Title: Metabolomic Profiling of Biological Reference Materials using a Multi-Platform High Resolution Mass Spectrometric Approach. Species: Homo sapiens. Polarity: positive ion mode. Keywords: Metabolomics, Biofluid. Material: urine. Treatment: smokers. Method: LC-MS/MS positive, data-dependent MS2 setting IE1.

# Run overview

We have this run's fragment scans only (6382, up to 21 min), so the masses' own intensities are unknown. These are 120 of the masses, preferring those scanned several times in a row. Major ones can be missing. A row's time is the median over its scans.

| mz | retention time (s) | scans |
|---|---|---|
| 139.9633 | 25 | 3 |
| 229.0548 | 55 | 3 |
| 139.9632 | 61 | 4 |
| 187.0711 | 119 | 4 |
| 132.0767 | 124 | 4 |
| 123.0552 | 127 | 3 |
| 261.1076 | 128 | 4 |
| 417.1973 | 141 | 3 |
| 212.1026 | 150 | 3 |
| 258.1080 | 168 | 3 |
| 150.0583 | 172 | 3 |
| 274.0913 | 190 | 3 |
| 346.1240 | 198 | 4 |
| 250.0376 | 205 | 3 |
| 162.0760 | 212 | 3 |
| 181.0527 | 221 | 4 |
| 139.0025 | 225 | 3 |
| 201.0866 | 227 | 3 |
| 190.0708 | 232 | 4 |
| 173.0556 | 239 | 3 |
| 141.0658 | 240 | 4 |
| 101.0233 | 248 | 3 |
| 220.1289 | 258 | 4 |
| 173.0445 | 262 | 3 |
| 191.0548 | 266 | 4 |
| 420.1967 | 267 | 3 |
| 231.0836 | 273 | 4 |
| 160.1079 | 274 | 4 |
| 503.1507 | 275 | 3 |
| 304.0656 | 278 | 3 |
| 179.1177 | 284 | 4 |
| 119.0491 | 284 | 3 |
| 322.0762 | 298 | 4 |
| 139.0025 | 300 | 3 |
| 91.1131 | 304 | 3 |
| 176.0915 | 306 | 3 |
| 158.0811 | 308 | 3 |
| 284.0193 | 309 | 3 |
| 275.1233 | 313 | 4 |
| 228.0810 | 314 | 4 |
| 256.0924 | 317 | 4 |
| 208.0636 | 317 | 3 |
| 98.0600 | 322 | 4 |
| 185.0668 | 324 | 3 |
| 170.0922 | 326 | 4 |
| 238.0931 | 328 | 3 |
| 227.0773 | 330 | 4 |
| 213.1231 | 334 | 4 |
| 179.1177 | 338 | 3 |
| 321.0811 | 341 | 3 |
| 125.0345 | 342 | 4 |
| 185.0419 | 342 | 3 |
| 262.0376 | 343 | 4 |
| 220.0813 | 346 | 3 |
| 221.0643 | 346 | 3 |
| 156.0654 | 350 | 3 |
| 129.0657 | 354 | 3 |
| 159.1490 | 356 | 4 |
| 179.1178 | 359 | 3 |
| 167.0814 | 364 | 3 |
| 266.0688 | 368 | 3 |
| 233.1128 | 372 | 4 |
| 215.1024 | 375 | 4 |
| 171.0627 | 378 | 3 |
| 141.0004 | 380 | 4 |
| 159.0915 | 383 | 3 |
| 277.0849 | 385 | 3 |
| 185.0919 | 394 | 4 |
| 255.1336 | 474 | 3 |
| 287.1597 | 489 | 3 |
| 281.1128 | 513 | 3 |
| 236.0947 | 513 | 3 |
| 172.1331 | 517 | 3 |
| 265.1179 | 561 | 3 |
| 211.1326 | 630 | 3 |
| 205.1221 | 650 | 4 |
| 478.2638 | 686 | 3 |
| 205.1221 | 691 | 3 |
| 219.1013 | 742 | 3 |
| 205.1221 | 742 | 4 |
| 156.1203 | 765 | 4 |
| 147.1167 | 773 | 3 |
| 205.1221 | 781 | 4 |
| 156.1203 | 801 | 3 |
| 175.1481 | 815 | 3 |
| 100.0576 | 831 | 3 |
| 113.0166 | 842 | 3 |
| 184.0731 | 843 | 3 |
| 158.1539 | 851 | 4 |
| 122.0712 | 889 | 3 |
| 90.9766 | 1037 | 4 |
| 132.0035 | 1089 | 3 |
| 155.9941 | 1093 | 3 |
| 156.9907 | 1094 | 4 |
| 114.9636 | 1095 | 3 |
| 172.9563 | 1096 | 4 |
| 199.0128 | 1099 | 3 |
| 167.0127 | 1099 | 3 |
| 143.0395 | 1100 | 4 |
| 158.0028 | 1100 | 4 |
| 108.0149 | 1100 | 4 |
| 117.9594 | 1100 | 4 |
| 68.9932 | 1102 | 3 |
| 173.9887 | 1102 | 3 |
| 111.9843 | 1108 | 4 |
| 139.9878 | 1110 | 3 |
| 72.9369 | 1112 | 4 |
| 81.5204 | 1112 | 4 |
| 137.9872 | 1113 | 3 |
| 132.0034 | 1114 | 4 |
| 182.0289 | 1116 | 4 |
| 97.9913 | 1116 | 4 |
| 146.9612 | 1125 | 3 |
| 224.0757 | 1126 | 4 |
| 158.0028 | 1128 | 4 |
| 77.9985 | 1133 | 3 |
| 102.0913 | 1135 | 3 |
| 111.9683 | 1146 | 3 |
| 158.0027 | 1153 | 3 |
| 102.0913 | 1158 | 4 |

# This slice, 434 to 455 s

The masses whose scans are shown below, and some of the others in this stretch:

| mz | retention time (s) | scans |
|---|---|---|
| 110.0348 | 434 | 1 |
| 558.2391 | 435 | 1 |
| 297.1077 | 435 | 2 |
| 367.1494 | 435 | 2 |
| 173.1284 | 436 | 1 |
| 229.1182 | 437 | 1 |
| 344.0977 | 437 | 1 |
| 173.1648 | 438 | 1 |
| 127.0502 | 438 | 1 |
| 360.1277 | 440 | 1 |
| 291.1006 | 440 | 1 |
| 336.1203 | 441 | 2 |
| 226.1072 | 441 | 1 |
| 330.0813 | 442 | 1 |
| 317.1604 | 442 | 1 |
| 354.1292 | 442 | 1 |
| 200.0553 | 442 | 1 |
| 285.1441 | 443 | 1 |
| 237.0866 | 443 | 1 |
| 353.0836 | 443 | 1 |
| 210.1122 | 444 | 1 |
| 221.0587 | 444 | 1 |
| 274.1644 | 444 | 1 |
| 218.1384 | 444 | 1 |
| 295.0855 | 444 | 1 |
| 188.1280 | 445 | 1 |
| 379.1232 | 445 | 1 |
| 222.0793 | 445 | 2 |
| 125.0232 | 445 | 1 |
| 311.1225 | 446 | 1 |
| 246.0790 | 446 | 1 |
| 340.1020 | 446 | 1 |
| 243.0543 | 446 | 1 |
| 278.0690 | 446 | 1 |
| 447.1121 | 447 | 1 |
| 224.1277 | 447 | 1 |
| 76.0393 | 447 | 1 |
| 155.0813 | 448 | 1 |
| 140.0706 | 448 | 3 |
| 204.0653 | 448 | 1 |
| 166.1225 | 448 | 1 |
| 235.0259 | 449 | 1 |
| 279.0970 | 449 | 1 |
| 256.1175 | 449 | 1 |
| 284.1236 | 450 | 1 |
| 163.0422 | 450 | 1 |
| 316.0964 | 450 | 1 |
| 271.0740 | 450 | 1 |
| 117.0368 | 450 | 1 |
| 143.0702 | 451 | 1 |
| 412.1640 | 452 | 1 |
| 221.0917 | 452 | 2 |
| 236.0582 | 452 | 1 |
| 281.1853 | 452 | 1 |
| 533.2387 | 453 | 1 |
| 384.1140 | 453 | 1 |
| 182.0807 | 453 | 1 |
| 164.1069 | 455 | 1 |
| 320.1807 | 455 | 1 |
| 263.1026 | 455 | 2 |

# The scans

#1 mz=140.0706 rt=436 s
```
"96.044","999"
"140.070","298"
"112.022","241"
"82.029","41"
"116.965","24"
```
The ion is C7H10NO2+.

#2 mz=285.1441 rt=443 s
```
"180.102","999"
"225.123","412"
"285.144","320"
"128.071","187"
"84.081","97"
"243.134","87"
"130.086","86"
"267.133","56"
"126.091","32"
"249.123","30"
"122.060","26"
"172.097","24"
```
Assigned ions: 225.123 C11H17N2O3+, 180.102 C10H14NO2+, 128.071 C6H10NO2+. Ion C13H21N2O5+, likely [M+H]+ of C13H20N2O5; structure open. Likely class: Carboxylic acids and derivatives.

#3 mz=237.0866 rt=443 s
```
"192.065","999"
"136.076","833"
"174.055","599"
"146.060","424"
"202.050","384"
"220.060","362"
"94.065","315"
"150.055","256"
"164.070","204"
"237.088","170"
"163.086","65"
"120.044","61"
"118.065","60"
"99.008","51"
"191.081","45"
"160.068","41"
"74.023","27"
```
[M+H]+ of Formylkynurenine (C11H12N2O4); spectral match. NC(CC(=O)c1ccccc1NC=O)C(=O)O. Compound class: Organic oxygen compounds > Organooxygen compounds.

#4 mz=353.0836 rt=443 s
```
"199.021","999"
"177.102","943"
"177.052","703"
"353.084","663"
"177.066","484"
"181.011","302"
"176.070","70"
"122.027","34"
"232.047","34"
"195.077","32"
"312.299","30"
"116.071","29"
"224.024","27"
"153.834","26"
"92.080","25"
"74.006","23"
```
Losses from the precursor: C6H8O6 to 177.052.

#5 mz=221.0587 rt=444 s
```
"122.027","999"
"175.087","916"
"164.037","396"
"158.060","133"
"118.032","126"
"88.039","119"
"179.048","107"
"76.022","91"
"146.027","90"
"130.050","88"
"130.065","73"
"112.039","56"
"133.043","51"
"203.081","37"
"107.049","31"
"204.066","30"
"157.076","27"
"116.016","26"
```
The ion is C7H13N2O4S+. Likely class: Carboxylic acids and derivatives.

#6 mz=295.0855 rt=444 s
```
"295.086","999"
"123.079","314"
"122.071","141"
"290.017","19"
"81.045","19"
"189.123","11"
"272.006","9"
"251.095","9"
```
Best ion formula, uncertain: C12H15N4O3S+.
Structure candidates for C12H14N4O3S [M+H]+, most likely first: Cc1ncc(Cn2c(C)c(CC(=O)O)sc2=O)c(N)n1 (in silico) 13%; something else 87%

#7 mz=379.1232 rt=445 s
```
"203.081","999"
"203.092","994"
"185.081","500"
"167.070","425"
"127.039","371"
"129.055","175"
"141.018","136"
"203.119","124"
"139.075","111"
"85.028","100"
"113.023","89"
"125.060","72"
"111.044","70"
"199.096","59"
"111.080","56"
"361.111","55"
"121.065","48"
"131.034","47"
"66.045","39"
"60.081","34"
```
Ion C15H23O11+, likely [M+H]+ of C15H22O11; structure open.

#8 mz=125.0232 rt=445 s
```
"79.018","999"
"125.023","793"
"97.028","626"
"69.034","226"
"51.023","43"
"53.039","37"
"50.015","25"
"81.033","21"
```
The ion is C6H5O3+. Possibly formed in the source.

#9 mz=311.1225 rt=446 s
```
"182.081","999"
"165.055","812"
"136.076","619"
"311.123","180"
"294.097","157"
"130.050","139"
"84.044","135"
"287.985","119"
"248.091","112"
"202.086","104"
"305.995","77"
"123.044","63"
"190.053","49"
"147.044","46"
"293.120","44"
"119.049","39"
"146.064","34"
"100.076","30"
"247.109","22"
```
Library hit: Glutamyltyrosine; C14H18N2O6; [M+H]+; c1cc(O)ccc1CC(N=C(O)CCC(N)C(=O)O)C(=O)O. Stereochemistry is not determined. (Organic acids and derivatives / Carboxylic acids and derivatives)

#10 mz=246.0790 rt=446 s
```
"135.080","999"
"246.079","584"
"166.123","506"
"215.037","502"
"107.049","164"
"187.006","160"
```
[M+H]+ of C10H15NO4S, probably [4-[2-(methylamino)propyl]phenyl] hydrogen sulfate, CNC(C)Cc1ccc(OS(=O)(=O)O)cc1. Likely class: Organic sulfuric acids and derivatives.
Structure candidates for C10H15NO4S [M+H]+, most likely first: [4-[2-(methylamino)propyl]phenyl] hydrogen sulfate, CNC(C)Cc1ccc(OS(=O)(=O)O)cc1 77%; something else 23%

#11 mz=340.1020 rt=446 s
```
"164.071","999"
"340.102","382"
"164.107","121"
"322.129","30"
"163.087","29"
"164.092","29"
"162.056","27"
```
Assigned product ions: 164.107 C10H14NO+, 164.071 C9H10NO2+. Best ion formula, uncertain: C15H18NO8+.

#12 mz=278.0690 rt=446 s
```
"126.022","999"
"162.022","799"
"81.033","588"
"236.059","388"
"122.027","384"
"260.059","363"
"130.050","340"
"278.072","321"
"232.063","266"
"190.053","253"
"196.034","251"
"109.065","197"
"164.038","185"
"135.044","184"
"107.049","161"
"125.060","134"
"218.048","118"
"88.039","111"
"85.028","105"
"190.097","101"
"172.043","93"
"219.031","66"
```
The ion is C10H16NO6S+.

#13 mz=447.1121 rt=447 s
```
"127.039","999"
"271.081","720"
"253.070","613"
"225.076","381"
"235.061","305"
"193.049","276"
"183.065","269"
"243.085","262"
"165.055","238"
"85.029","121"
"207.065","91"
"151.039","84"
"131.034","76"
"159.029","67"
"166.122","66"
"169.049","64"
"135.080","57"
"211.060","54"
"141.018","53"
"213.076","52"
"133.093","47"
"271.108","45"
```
Candidate ion formulas, none certain: C18H23O13+ 0.88. Losses from the precursor: C6H8O6 to 271.081. Fragments with one fitting formula: 135.080 C9H11O+, 131.034 C5H7O4+, 127.039 C6H7O3+, 85.029 C4H5O2+.

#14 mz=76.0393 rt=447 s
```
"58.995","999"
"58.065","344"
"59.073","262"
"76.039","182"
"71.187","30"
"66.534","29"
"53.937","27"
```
Best ion formula, uncertain: C2H6NO2+. Possibly formed in the source. Much of the strong signal is not assigned to this ion.

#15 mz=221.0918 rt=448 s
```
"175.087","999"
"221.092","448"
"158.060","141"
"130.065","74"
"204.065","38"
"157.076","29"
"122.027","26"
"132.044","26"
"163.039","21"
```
Fragments: 175.087 C10H11N2O+, 158.060 C10H8NO+. Ion C11H13N2O3+, likely [M+H]+ of C11H12N2O3; structure open. Likely class: Indoles and derivatives.
Structure candidates for C11H12N2O3 [M+H]+, most likely first: Oxindolylalanine, NC(CC1C(=O)Nc2ccccc21)C(=O)O 59%; O=C(O)C1CC2c3ccccc3NOC2N1 4%; 2-(3-amino-2-oxo-3,4-dihydro-1H-quinolin-4-yl)acetic acid, NC1C(=O)Nc2ccccc2C1CC(=O)O 4%; O=C(O)C1CC2(O)c3ccccc3NC2N1 3%; something else 30%

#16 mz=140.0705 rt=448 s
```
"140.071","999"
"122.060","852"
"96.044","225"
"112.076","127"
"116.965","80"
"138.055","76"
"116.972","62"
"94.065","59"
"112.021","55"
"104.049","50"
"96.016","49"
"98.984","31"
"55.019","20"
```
Fragment formulas: 122.060 C7H8NO+, 112.076 C6H10NO+, 96.044 C5H6NO+. The ion is C7H10NO2+.

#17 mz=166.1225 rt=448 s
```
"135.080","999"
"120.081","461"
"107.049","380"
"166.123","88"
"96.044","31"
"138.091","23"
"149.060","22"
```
The ion is C10H16NO+.

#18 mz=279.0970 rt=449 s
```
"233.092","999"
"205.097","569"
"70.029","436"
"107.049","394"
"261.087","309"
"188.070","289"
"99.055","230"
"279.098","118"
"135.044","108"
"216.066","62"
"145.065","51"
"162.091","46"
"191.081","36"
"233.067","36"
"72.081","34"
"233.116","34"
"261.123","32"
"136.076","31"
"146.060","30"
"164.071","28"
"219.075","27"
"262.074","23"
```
Ion C13H15N2O5+, likely [M+H]+ of C13H14N2O5; structure open. Likely class: Carboxylic acids and derivatives.
Structure candidates for C13H14N2O5 [M+H]+, most likely first: O=C(O)CC1NC(=O)C(Cc2ccc(O)cc2)NC1=O (in silico) 13%; something else 87%

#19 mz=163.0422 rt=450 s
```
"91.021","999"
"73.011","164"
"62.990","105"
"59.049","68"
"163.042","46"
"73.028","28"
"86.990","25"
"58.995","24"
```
Assigned ions: 91.021 C3H7OS+, 73.011 C3H5S+, 62.990 CH3OS+. The ion is C6H11O3S+. Possibly formed in the source.

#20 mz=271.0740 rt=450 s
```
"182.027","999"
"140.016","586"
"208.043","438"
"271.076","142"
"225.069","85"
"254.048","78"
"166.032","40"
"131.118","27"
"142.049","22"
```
Fragment formulas: 225.069 C10H13N2O2S+, 208.043 C10H10NO2S+, 182.027 C8H8NO2S+, 140.016 C6H6NOS+. [M+H]+ of C11H14N2O4S; best candidate, uncertain: 3-(Cystein-S-yl)paracetamol, CC(=O)Nc1ccc(O)c(SCC(N)C(=O)O)c1. Likely class: Carboxylic acids and derivatives.
Structure candidates for C11H14N2O4S [M+H]+, most likely first: 3-(Cystein-S-yl)paracetamol, CC(=O)Nc1ccc(O)c(SCC(N)C(=O)O)c1 63%; something else 37%

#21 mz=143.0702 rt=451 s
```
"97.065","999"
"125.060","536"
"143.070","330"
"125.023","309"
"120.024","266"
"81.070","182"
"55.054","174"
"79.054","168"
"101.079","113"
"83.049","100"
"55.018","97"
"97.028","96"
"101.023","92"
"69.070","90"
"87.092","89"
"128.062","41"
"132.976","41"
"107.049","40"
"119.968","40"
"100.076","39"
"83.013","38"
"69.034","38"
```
Ion C7H11O3+, likely [M+H]+ of C7H10O3; structure open.

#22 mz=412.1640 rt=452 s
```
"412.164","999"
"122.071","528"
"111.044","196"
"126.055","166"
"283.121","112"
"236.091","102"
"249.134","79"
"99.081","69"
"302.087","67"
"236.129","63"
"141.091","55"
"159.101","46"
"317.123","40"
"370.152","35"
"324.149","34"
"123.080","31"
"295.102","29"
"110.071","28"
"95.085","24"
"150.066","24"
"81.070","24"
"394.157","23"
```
Candidate ion formulas, none certain: C17H26N5O5S+ 0.12. Losses from the precursor: C5H7NO3 to 283.121. Fragments with one fitting formula: 141.091 C8H13O2+, 126.055 C6H8NO2+, 122.071 C6H8N3+, 111.044 C6H7O2+, 99.081 C6H11O+.

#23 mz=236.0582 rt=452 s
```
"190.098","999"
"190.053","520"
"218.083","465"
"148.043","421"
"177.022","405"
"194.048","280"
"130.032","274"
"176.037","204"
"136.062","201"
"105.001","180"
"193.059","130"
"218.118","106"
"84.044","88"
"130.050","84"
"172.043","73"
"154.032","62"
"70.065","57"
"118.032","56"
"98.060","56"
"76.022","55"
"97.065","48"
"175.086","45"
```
Losses from the precursor: C2H2O to 194.048, CH2O2 to 190.053, C2H4O2 to 176.037. Fragments with one fitting formula: 136.062 C5H6N5+, 130.050 C5H8NO3+, 98.060 C5H8NO+, 84.044 C4H6NO+, 70.065 C4H8N+. Possible markers: 136.062 (protonated adenine).

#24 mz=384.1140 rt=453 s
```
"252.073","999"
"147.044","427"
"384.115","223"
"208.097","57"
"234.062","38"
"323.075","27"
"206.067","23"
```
Fragments: 252.073 C9H10N5O4+, 208.097 C11H14NO3+, 147.044 C9H7O2+. [M+H]+ of C14H17N5O8; best candidate, uncertain: S-N6-succinyladenosine, O=C(O)CC(Nc1ncnc2c1ncn2C1OC(CO)C(O)C1O)C(=O)O.
Structure candidates for C14H17N5O8 [M+H]+, most likely first: S-N6-succinyladenosine, O=C(O)CC(Nc1ncnc2c1ncn2C1OC(CO)C(O)C1O)C(=O)O 62%; something else 38%

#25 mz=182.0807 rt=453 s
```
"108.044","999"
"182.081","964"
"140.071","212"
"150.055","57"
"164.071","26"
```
Peaks explained: 150.055 C8H8NO2+, 140.071 C7H10NO2+, 108.044 C6H6NO+. The ion is C9H12NO3+.

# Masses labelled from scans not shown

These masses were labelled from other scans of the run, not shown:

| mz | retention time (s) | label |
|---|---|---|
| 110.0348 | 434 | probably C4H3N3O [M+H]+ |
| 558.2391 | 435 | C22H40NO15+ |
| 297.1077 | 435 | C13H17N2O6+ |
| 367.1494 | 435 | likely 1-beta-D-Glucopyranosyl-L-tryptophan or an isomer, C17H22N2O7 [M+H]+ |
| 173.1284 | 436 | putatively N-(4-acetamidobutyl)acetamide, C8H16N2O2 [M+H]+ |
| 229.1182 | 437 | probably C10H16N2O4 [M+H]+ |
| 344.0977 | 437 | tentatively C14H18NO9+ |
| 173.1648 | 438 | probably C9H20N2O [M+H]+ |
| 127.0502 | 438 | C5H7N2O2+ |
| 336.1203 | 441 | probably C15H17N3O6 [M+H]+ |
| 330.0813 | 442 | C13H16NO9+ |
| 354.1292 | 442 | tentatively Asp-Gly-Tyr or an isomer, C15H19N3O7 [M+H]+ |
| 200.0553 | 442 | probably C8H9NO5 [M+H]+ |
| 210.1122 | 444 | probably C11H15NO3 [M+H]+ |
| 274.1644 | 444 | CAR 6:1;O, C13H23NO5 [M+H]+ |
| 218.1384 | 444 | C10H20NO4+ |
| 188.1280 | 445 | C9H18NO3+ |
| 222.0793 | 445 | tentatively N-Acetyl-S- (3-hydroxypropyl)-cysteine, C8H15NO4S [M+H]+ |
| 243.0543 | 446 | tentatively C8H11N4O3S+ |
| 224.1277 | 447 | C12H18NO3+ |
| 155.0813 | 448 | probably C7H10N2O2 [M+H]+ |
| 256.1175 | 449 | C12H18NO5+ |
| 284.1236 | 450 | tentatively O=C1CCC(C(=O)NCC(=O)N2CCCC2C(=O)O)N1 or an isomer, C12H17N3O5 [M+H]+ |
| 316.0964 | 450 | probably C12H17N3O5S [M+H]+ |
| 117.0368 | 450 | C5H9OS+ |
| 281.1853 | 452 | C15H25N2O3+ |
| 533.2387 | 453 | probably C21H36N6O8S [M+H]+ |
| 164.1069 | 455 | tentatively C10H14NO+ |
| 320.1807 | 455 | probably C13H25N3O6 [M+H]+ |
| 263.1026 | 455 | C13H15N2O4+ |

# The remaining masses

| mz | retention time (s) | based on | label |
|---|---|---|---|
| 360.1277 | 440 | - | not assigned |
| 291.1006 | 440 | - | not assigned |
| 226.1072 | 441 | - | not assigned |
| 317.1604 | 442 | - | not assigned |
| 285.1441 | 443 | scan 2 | probably C13H20N2O5 [M+H]+ |
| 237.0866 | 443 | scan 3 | putatively Formylkynurenine, C11H12N2O4 [M+H]+ |
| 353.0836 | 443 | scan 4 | not assigned |
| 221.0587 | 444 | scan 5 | C7H13N2O4S+ |
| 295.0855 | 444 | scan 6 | tentatively C12H15N4O3S+ |
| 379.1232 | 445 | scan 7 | probably C15H22O11 [M+H]+ |
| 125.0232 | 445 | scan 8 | C6H5O3+ |
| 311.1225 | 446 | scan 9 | putatively Glutamyltyrosine, C14H18N2O6 [M+H]+ |
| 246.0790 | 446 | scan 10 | likely [4-[2-(methylamino)propyl]phenyl] hydrogen sulfate, C10H15NO4S [M+H]+ |
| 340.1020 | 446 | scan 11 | tentatively C15H18NO8+ |
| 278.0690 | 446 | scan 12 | C10H16NO6S+ |
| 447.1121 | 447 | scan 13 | not assigned |
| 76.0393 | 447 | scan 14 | tentatively C2H6NO2+ (the spectrum may be mixed) |
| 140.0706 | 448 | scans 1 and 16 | C7H10NO2+ |
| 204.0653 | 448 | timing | probably [M+H-NH3]+ of the molecule that gives 221.0917 (C11H12N2O3) |
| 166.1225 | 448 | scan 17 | C10H16NO+ |
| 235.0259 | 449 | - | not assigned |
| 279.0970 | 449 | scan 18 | probably C13H14N2O5 [M+H]+ |
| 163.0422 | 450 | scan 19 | C6H11O3S+ |
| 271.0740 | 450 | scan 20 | tentatively 3-(Cystein-S-yl)paracetamol, C11H14N2O4S [M+H]+ |
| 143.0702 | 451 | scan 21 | probably C7H10O3 [M+H]+ |
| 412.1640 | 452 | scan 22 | not assigned |
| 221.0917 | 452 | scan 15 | probably C11H12N2O3 [M+H]+ |
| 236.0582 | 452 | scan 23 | not assigned |
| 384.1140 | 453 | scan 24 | tentatively S-N6-succinyladenosine, C14H17N5O8 [M+H]+ |
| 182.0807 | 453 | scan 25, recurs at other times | C9H12NO3+ (perhaps background, or a peak's tail) |

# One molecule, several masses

- At 452 s, 2 masses probably come from one molecule, C11H12N2O3: 221.0917 [M+H]+ and 204.0653 [M+H-NH3]+.